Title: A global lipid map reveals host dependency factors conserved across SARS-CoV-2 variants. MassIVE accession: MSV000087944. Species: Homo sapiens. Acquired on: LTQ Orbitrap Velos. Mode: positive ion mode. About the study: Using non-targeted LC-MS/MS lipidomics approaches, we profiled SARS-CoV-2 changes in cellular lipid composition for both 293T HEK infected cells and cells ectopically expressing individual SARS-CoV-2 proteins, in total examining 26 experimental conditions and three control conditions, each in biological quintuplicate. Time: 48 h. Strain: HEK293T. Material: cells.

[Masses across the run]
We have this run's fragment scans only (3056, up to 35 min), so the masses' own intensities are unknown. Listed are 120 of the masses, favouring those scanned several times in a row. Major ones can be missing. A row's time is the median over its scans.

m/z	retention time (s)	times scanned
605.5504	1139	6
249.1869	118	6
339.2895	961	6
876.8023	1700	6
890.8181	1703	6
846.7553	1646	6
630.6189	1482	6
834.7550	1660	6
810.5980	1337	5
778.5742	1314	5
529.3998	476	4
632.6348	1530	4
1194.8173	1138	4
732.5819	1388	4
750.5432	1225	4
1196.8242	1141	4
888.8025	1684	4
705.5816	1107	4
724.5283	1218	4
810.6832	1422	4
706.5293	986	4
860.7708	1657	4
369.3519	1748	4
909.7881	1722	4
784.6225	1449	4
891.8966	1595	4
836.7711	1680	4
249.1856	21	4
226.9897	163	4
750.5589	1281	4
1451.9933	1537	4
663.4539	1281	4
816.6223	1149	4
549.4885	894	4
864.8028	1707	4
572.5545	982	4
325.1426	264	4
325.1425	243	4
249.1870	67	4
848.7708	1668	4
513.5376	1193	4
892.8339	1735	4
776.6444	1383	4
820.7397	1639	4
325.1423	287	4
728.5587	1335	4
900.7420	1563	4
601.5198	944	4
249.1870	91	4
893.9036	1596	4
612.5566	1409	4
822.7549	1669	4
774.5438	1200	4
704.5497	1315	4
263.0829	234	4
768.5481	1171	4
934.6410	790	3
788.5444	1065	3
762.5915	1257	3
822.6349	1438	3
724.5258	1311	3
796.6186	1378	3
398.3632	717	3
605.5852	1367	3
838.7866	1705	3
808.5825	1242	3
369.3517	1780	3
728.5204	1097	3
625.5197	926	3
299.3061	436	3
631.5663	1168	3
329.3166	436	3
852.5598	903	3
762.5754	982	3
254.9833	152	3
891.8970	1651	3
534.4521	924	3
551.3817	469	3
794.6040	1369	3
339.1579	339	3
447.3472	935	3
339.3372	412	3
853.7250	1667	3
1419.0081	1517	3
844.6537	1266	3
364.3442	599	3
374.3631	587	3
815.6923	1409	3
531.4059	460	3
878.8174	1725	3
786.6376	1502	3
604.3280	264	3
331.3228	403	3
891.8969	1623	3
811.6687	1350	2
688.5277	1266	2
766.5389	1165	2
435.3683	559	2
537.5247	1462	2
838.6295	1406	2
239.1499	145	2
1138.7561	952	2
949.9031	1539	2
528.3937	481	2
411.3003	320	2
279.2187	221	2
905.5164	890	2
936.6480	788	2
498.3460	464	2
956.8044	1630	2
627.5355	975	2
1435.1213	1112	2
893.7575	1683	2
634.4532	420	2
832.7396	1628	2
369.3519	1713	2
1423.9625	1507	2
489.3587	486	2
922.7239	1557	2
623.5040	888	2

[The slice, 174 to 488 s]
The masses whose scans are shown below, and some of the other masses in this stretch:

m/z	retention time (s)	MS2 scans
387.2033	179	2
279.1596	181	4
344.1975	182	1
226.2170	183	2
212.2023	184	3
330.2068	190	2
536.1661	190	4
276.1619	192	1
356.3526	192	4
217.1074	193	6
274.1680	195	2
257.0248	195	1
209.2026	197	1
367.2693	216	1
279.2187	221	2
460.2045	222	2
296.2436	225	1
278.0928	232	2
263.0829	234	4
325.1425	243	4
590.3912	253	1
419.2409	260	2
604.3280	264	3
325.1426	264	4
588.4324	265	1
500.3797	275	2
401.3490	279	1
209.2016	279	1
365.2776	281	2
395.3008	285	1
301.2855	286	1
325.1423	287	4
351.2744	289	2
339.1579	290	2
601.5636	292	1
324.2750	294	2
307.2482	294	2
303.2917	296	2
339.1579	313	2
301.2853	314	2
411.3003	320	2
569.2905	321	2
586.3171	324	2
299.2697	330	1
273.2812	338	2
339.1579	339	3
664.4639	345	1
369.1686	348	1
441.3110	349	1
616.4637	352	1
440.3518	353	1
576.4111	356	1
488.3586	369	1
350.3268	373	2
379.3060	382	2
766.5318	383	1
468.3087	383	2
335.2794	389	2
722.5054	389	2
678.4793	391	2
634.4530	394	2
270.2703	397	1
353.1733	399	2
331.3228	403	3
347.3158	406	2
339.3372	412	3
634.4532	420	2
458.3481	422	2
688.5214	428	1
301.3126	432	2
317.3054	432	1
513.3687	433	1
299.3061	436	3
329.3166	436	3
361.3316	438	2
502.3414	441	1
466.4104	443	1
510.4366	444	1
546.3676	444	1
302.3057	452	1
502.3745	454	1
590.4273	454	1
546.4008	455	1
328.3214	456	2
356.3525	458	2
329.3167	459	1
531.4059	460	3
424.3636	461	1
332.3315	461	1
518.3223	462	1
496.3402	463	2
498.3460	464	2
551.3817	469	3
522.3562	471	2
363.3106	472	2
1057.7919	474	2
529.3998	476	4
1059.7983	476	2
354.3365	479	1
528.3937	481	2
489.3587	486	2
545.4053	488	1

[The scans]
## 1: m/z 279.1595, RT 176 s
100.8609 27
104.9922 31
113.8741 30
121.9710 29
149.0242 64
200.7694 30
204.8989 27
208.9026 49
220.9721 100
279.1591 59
Tentative composition C16H23O4+.

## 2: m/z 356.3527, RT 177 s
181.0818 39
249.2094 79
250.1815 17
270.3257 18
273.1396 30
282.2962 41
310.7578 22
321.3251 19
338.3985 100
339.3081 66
Tentative composition C22H46NO2+. Some main peaks are unassigned, so the spectrum may be mixed.

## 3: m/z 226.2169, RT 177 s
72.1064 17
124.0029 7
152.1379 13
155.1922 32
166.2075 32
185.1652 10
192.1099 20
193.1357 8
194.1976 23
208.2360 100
Tentative composition C14H28NO+. Another ion of the same compound would help confirm this. Some main peaks are unassigned, so the spectrum may be mixed.

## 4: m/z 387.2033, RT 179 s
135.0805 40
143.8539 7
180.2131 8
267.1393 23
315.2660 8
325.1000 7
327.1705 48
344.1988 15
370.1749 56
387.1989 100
C20H27N4O4+; most likely C20H26N4O4 as [M+H]+. No structure assigned.

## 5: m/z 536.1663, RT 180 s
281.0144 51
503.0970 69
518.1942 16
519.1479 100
Likely siloxane background ion. A better scan would help confirm this. Estimated probability 0.93.

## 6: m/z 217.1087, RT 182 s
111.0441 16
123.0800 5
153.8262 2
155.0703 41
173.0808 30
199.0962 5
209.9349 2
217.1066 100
Low-mass fragments fit 155.0703 C8H11O3+, 111.0441 C6H7O2+. Formula: undetermined. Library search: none.

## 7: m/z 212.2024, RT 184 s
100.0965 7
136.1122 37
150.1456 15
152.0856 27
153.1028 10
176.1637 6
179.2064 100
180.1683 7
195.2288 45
Formula: undetermined. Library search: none.

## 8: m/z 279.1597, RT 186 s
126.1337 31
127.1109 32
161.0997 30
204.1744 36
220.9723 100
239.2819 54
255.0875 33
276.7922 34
Tentative composition C16H23O4+. A better scan would help confirm this.

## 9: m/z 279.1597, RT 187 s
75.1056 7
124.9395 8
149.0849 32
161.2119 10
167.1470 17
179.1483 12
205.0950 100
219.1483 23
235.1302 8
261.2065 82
Tentative composition C16H23O4+. A better scan would help confirm this. Some main peaks are unassigned, so the spectrum may be mixed.

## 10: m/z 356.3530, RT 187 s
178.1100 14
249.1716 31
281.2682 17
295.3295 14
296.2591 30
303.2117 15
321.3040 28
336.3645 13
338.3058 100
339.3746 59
Tentative composition C22H46NO2+. Some main peaks are unassigned, so the spectrum may be mixed.

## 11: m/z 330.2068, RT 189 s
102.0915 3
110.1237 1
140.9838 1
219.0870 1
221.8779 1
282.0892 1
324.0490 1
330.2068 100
Tentative composition C20H28NO3+.

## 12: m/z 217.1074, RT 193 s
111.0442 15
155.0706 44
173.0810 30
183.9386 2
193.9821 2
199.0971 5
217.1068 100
Tentative composition C10H17O5+. The call may need more than this one scan. Estimated probability 0.60.
Ranked candidates: bis(2-hydroxyethyl) hexanedioate, O=C(CCCCC(=O)OCCO)OCCO as [M+H-H2O]+, p=0.07; Lactone G (AA-DEG), O=C1CCCCC(=O)OCCOCCO1 as [M+H]+, p=0.07; 6-[2-(2-hydroxyethoxy)ethoxy]-6-oxohexanoic acid, O=C(O)CCCCC(=O)OCCOCCO as [M+H-H2O]+, p=0.05; something else, p=0.81
Fragment ions: 111.0442: C6H7O2+; 155.0706: C8H11O3+ loss of C2H6O2; 173.0810: C8H13O4+ loss of C2H4O; 199.0971: C10H15O4+ loss of H2O; 217.1068: C10H17O5+ precursor

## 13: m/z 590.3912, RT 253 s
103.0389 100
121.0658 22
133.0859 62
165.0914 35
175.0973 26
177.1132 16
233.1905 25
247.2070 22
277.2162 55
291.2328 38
C30H56NO10+; most likely C30H52O10 as [M+NH4]+. No structure assigned. Estimated probability 0.93.
Ranked candidates for C30H52O10 [M+NH4]+: CC(C)(C)CC(C)(C)c1ccc(OCCOCCOCCOCCOCCOCCOCCOCC(=O)O)cc1 (in silico), p=0.20; CCCCCCCCc1ccc(OCCOCCOCCOCCOCCOCCOCCOCC(=O)O)cc1, p=0.08; something else, p=0.72
Fragment ions: 103.0389: C4H7O3+; 121.0658: C8H9O+; 133.0859: C6H13O3+; 165.0914: C10H13O2+; 175.0973: C8H15O4+; 177.1132: C8H17O4+; 233.1905: C16H25O+; 277.2162: C18H29O2+; 291.2328: C19H31O2+

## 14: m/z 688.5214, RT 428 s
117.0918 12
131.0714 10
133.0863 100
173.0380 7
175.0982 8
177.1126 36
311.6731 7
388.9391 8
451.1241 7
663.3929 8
C34H74NO12+; most likely C34H70O12 as [M+NH4]+. No structure assigned. Estimated probability 0.96. Class: Organooxygen compounds.
Ranked candidates for C34H70O12 [M+NH4]+: CCCCCCCCCCCCOCCOCCOCCOCCOCCOCCOCCOCCOCCOCCOCCO, p=0.44; CCCCCCCCCOCCOCCOCCOCCOCCOCCOCCOCCOCCOCCOCCOCCC, p=0.15; CCCCCCCOCCOCCOCCOCCOCCOCCOCCOCCOCCOCCOCCOCCCCC, p=0.04; CCCCCCCCOCCOCCOCCOCCOCCOCCOCCOCCOCCOCCOCCOCCCC, p=0.04; something else, p=0.33
Fragment ions: 117.0918: C6H13O2+; 131.0714: C6H11O3+; 133.0863: C6H13O3+; 177.1126: C8H17O4+

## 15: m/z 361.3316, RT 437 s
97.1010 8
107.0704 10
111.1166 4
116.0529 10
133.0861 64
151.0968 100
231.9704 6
[M+H]+ of C21H44O4; a weak lead is 2-[2-(2-pentadecoxyethoxy)ethoxy]ethanol, CCCCCCCCCCCCCCCOCCOCCOCCO or something close to it. Estimated probability 0.52. Class: Organooxygen compounds.
Ranked candidates for C21H44O4 [M+H]+: 2-[2-(2-pentadecoxyethoxy)ethoxy]ethanol, CCCCCCCCCCCCCCCOCCOCCOCCO, p=0.40; something else, p=0.60
Fragment ions: 97.1010: C7H13+; 107.0704: C4H11O3+; 111.1166: C8H15+; 151.0968: C6H15O4+

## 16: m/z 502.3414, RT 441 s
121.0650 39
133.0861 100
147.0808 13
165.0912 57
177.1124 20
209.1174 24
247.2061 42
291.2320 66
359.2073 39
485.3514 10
Low-mass fragments fit 165.0912 C10H13O2+, 133.0861 C6H13O3+, 121.0650 C8H9O+. Possible markers: 133.0861 (polyethylene glycol unit). Formula: undetermined. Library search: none.

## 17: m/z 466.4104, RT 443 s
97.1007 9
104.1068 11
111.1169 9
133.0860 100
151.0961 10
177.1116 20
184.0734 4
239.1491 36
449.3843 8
[M+NH4]+ of C25H52O6; a weak lead is CCCCCCCCCCCCCCCOCCOCCOCCOCCOCCO or something close to it. Estimated probability 0.53.
Fragment ions: 97.1007: C7H13+; 111.1169: C8H15+; 151.0961: C6H15O4+; 239.1491: C10H23O6+; 449.3843: C25H53O6+ loss of NH3

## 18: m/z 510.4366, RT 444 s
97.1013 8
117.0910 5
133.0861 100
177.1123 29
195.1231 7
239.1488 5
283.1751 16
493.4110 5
[M+NH4]+ of C27H56O7; a weak lead is CCCCCCCCCCCCCCCOCCOCCOCCOCCOCCOCCO or something close to it. Estimated probability 0.53. Class: Organooxygen compounds.
Ranked candidates for C27H56O7 [M+NH4]+: CCCCCCCCCCCCCCCOCCOCCOCCOCCOCCOCCO, p=0.27; something else, p=0.73
Fragment ions: 97.1013: C7H13+; 117.0910: C6H13O2+; 195.1231: C8H19O5+; 239.1488: C10H23O6+; 283.1751: C12H27O7+; 493.4110: C27H57O7+ loss of NH3

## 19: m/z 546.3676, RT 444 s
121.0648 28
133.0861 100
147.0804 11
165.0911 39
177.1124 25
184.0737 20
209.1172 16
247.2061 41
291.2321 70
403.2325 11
Low-mass fragments fit 133.0861 C6H13O3+, 121.0648 C8H9O+. Possible markers: 133.0861 (polyethylene glycol unit). Formula: undetermined. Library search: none.

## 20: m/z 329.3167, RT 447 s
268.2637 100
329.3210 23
Tentative composition C19H41N2O2+. Estimated probability 0.81.
Fragment ions: 268.2637: C17H34NO+ loss of C2H7NO

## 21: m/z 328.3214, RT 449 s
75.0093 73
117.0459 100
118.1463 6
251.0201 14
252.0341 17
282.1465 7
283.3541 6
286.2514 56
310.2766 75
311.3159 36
Tentative composition C20H42NO2+. Some main peaks are unassigned, so the spectrum may be mixed.

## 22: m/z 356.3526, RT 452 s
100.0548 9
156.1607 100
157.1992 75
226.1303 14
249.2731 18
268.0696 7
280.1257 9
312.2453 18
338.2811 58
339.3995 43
Tentative composition C22H46NO2+. Some main peaks are unassigned, so the spectrum may be mixed.

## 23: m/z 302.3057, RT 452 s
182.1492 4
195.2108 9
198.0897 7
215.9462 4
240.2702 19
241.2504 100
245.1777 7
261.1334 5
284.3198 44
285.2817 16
Tentative composition C18H40NO2+.

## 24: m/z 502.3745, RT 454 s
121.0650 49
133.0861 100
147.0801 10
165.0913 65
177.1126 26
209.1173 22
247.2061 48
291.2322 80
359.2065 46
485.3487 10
[M+NH4]+ of C27H48O7; a weak lead is CCCCCCCCCc1ccc(OCCOCCOCCOCCOCCOCCO)cc1 or something close to it. Estimated probability 0.51. Class: Benzene and substituted derivatives.
Ranked candidates for C27H48O7 [M+NH4]+: CCCCCCCCCc1ccc(OCCOCCOCCOCCOCCOCCO)cc1, p=0.37; CCCCCCC(C)(C)c1ccc(OCCOCCOCCOCCOCCOCCO)cc1, p=0.29; CCC(C)CCC(CC)c1ccc(OCCOCCOCCOCCOCCOCCO)cc1, p=0.04; something else, p=0.30
Fragment ions: 121.0650: C8H9O+; 147.0801: C10H11O+; 165.0913: C10H13O2+; 209.1173: C12H17O3+; 247.2061: C17H27O+; 359.2065: C18H31O7+; 485.3487: C27H49O7+ loss of NH3

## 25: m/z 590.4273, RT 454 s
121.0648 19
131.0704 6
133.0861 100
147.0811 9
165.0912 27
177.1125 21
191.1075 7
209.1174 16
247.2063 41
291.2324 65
[M+NH4]+ of C31H56O9; a weak lead is CCCCCCCCCc1ccc(OCCOCCOCCOCCOCCOCCOCCOCCO)cc1 or something close to it. Estimated probability 0.52.
Ranked candidates for C31H56O9 [M+NH4]+: CCCCCCCCCc1ccc(OCCOCCOCCOCCOCCOCCOCCOCCO)cc1, p=0.29; CCC(C)CCC(CC)c1ccc(OCCOCCOCCOCCOCCOCCOCCOCCO)cc1, p=0.04; CCCCCCC(C)(C)c1ccc(OCCOCCOCCOCCOCCOCCOCCOCCO)cc1, p=0.04; CCCCC(CCCC)c1ccc(OCCOCCOCCOCCOCCOCCOCCOCCO)cc1, p=0.03; something else, p=0.60
Fragment ions: 121.0648: C8H9O+; 131.0704: C6H11O3+; 147.0811: C10H11O+; 165.0912: C10H13O2+; 191.1075: C12H15O2+; 209.1174: C12H17O3+; 247.2063: C17H27O+; 291.2324: C19H31O2+

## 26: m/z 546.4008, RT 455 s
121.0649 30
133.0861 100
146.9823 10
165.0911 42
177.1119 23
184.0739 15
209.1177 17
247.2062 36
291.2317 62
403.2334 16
[M+NH4]+ of C29H52O8; a weak lead is CCCCCCCCCc1ccc(OCCOCCOCCOCCOCCOCCOCCO)cc1 or something close to it. Estimated probability 0.51.
Ranked candidates for C29H52O8 [M+NH4]+: CCCCCCCCCc1ccc(OCCOCCOCCOCCOCCOCCOCCO)cc1, p=0.21; CCCCCCC(C)(C)c1ccc(OCCOCCOCCOCCOCCOCCOCCO)cc1, p=0.17; something else, p=0.62
Fragment ions: 121.0649: C8H9O+; 165.0911: C10H13O2+; 209.1177: C12H17O3+; 247.2062: C17H27O+; 291.2317: C19H31O2+; 403.2334: C20H35O8+

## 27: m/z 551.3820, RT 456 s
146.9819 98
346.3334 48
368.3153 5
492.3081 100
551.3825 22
Tentative composition C32H52N2NaO4+. Another ion of the same compound would help confirm this. Estimated probability 0.65.
Fragment ions: 346.3334: C23H42N2+•; 368.3153: C22H42NO3+; 492.3081: C29H43NNaO4+ loss of C3H9N; 551.3825: C32H52N2NaO4+ precursor

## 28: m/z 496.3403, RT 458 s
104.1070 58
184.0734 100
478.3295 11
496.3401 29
Level 3: LPC 16:0 | C24H50NO7P | [M+H]+. The spectrum gives chain length, not branching or attachment site.
Fragment ions: 104.1070: C5H14NO+; 184.0734: C5H15NO4P+; 478.3295: C24H49NO6P+ loss of H2O; 496.3401: C24H51NO7P+ precursor

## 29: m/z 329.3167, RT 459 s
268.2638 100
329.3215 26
The ion is C19H41N2O2+. A better scan would help confirm this. Estimated probability 0.96.
Ranked candidates for C19H40N2O2 [M+H]+: N,N-dimethyl-3-(tetradecanoylamino)propan-1-amine oxide, CCCCCCCCCCCCCC(=O)NCCC[N+](C)(C)[O-], p=0.25; something else, p=0.75
Fragment ions: 268.2638: C17H34NO+ loss of C2H7NO

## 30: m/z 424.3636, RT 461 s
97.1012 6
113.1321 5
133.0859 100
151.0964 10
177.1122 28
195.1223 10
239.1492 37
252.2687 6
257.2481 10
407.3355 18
Likely Laureth-5, CCCCCCCCCCCCOCCOCCOCCOCCOCCO or a close isomer (C22H46O6, [M+NH4]+). Estimated probability 0.75. Class: Organooxygen compounds.
Fragment ions: 97.1012: C7H13+; 113.1321: C8H17+; 151.0964: C6H15O4+; 195.1223: C8H19O5+; 239.1492: C10H23O6+

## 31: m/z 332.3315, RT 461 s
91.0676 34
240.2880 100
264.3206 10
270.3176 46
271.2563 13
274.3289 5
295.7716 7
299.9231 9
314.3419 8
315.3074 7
The ion is C23H42N+. A better scan would help confirm this. Some main peaks are unassigned, so the spectrum may be mixed.

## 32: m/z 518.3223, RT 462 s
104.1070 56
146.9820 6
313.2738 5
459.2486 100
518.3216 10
Comes out with scan 28, and together they fit one molecule, C24H50NO7P, as [M+H]+ there and [M+Na]+ here. Probably LPC 16:0, C24H50NO7P, as [M+Na]+. Estimated probability 0.73.
Fragment ions: 104.1070: C5H14NO+; 146.9820: C2H5NaO4P+; 313.2738: C19H37O3+; 459.2486: C21H41NaO7P+ loss of C3H9N; 518.3216: C24H50NNaO7P+ precursor

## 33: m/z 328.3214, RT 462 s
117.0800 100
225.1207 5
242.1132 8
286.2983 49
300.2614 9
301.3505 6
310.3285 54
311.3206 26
The ion is C20H42NO2+. A better scan would help confirm this. Some main peaks are unassigned, so the spectrum may be mixed.

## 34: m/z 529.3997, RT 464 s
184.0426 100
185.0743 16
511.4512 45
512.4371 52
Tentative composition C32H53N2O4+. A better scan would help confirm this. Some main peaks are unassigned, so the spectrum may be mixed.

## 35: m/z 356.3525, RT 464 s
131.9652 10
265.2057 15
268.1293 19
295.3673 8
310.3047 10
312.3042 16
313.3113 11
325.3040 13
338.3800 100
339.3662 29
Tentative composition C22H46NO2+. Some main peaks are unassigned, so the spectrum may be mixed.

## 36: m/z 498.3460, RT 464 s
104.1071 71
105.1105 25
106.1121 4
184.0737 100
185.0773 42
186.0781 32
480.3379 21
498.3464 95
Tentative composition C24H51NO7P+. The selected precursor is its M+2 isotope peak. Estimated probability 0.78.

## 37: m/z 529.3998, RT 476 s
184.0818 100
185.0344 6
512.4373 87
The ion is C32H53N2O4+. A better scan would help confirm this. Some main peaks are unassigned, so the spectrum may be mixed.

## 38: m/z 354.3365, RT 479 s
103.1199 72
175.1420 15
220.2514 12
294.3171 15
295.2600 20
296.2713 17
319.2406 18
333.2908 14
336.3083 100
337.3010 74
Tentative composition C22H44NO2+. A better scan would help confirm this. Some main peaks are unassigned, so the spectrum may be mixed.

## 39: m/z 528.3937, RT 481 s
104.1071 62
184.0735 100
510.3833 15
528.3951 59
Precursor loses H2O to 510.3833. Low-mass fragments fit 104.1071 C5H14NO+. Possible markers: 104.1071 (choline). Formula: undetermined. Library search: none.

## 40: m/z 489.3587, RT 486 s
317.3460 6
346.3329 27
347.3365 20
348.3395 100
Tentative composition C30H49O5+. A better scan would help confirm this. Estimated probability 0.87.
Ranked candidates for C30H48O5 [M+H]+: bayogenin, CC1(C)CCC2(C(=O)O)CCC3(C)C(=CCC4C5(C)CC(O)C(O)C(C)(CO)C5CCC43C)C2C1, p=0.11; something else, p=0.89

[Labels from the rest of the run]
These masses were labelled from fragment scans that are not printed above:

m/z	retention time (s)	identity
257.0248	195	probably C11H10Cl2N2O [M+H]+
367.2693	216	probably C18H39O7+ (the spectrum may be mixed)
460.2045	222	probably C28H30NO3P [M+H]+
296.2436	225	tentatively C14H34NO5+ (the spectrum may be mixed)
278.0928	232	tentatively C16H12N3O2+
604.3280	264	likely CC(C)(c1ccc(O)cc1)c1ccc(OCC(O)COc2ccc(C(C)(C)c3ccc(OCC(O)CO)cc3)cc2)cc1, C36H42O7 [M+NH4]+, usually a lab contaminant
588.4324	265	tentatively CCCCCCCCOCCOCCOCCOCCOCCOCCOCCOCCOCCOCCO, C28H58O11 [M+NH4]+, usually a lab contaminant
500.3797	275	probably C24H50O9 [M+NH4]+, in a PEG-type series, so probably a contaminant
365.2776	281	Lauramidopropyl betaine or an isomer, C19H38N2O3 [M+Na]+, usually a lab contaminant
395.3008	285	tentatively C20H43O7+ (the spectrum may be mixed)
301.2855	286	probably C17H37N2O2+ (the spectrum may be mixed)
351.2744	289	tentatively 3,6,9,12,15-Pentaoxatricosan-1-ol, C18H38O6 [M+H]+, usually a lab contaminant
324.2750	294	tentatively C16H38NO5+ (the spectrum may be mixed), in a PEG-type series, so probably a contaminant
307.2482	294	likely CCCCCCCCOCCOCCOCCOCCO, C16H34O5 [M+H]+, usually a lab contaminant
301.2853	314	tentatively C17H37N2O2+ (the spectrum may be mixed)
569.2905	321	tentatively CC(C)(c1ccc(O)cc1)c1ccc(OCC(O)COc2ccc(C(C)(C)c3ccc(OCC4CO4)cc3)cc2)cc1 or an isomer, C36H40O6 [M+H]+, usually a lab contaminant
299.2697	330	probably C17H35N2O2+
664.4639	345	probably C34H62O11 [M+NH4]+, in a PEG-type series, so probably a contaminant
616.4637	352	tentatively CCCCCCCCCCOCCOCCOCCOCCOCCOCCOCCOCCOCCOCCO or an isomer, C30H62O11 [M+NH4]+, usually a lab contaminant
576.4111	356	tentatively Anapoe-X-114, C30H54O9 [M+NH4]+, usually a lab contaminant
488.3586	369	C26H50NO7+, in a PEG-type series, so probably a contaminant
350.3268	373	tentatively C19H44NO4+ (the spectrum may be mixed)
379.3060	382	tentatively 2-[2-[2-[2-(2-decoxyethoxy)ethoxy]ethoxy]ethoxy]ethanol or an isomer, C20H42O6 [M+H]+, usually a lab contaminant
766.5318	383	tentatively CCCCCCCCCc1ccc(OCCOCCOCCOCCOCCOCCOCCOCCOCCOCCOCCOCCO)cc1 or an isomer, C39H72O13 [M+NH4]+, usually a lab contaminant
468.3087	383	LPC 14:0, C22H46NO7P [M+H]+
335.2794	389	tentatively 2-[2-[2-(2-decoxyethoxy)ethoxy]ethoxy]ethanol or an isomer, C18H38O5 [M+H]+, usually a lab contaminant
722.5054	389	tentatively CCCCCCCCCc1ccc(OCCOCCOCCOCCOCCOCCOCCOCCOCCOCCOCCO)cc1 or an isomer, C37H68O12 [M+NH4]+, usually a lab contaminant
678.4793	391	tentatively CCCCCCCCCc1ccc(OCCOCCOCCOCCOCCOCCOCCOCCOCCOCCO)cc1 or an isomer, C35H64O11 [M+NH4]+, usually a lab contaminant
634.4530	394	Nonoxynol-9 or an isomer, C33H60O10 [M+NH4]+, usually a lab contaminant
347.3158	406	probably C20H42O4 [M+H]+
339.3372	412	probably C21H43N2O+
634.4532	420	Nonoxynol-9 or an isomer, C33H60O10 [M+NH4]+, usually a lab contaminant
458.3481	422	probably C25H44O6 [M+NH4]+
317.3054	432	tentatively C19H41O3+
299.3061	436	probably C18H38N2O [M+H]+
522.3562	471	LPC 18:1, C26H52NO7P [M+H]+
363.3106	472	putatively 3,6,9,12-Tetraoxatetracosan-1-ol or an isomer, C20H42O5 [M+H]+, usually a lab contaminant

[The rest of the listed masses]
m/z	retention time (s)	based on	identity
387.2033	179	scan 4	probably C20H26N4O4 [M+H]+
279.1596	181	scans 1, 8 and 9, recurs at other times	tentatively C16H23O4+ (perhaps background, or a peak's tail)
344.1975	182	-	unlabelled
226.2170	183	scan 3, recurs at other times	tentatively C14H28NO+ (the spectrum may be mixed) (perhaps background, or a peak's tail)
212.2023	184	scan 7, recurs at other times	unlabelled (perhaps background, or a peak's tail)
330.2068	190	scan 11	tentatively C20H28NO3+
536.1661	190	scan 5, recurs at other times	probably a siloxane background ion (perhaps background, or a peak's tail)
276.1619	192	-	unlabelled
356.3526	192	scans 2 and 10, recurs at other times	tentatively C22H46NO2+ (the spectrum may be mixed) (perhaps background, or a peak's tail)
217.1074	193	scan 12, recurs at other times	tentatively C10H17O5+ (perhaps background, or a peak's tail)
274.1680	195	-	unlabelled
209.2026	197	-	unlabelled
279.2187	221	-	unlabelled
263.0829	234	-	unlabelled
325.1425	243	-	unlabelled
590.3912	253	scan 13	probably C30H52O10 [M+NH4]+
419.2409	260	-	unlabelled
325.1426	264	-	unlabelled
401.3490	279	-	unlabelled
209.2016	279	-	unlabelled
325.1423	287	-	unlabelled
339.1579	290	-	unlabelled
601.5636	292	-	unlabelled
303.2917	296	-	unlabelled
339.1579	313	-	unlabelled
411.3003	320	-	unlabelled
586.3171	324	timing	probably [M+NH4]+ of the molecule that gives 569.2905 (C36H40O6), usually a lab contaminant
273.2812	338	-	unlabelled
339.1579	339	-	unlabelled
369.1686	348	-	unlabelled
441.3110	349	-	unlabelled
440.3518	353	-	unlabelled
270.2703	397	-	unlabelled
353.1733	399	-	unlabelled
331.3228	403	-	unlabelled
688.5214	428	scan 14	probably C34H70O12 [M+NH4]+
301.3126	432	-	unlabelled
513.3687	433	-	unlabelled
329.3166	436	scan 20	tentatively C19H41N2O2+
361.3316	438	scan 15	tentatively 2-[2-(2-pentadecoxyethoxy)ethoxy]ethanol or an isomer, C21H44O4 [M+H]+, usually a lab contaminant
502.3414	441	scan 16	unlabelled
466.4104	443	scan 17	tentatively CCCCCCCCCCCCCCCOCCOCCOCCOCCOCCO or an isomer, C25H52O6 [M+NH4]+, usually a lab contaminant
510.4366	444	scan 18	tentatively CCCCCCCCCCCCCCCOCCOCCOCCOCCOCCOCCO or an isomer, C27H56O7 [M+NH4]+, usually a lab contaminant
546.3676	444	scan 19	unlabelled
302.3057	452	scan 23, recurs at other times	tentatively C18H40NO2+ (perhaps background, or a peak's tail)
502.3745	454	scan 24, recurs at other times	tentatively CCCCCCCCCc1ccc(OCCOCCOCCOCCOCCOCCO)cc1 or an isomer, C27H48O7 [M+NH4]+, usually a lab contaminant (perhaps background, or a peak's tail)
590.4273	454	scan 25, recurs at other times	tentatively CCCCCCCCCc1ccc(OCCOCCOCCOCCOCCOCCOCCOCCO)cc1 or an isomer, C31H56O9 [M+NH4]+, usually a lab contaminant (perhaps background, or a peak's tail)
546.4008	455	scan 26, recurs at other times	tentatively CCCCCCCCCc1ccc(OCCOCCOCCOCCOCCOCCOCCO)cc1 or an isomer, C29H52O8 [M+NH4]+, usually a lab contaminant (perhaps background, or a peak's tail)
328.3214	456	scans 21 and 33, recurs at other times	tentatively C20H42NO2+ (the spectrum may be mixed) (perhaps background, or a peak's tail)
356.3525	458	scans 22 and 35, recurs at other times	tentatively C22H46NO2+ (the spectrum may be mixed) (perhaps background, or a peak's tail)
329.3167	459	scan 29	probably C19H41N2O2+
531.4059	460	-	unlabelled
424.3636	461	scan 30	likely Laureth-5 or an isomer, C22H46O6 [M+NH4]+, usually a lab contaminant
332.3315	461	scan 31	probably C23H42N+ (the spectrum may be mixed)
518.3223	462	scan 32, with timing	probably [M+Na]+ of the molecule that gives 496.3402 (LPC 16:0)
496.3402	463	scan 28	LPC 16:0, C24H50NO7P [M+H]+
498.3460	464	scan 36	perhaps an isotope peak of C24H51NO7P+
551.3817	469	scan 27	tentatively C32H52N2NaO4+
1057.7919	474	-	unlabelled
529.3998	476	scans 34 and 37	tentatively C32H53N2O4+ (the spectrum may be mixed)
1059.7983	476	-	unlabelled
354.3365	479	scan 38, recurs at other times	tentatively C22H44NO2+ (the spectrum may be mixed) (perhaps background, or a peak's tail)
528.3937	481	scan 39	unlabelled
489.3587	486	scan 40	tentatively C30H49O5+
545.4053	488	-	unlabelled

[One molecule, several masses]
- At 321 s, 2 masses probably come from one molecule, tentatively CC(C)(c1ccc(O)cc1)c1ccc(OCC(O)COc2ccc(C(C)(C)c3ccc(OCC4CO4)cc3)cc2)cc1 or an isomer (C36H40O6), usually a lab contaminant: 569.2905 [M+H]+ and 586.3171 [M+NH4]+.
- At 463 s, 2 masses probably come from one molecule, LPC 16:0 (C24H50NO7P): 496.3402 [M+H]+ and 518.3223 [M+Na]+.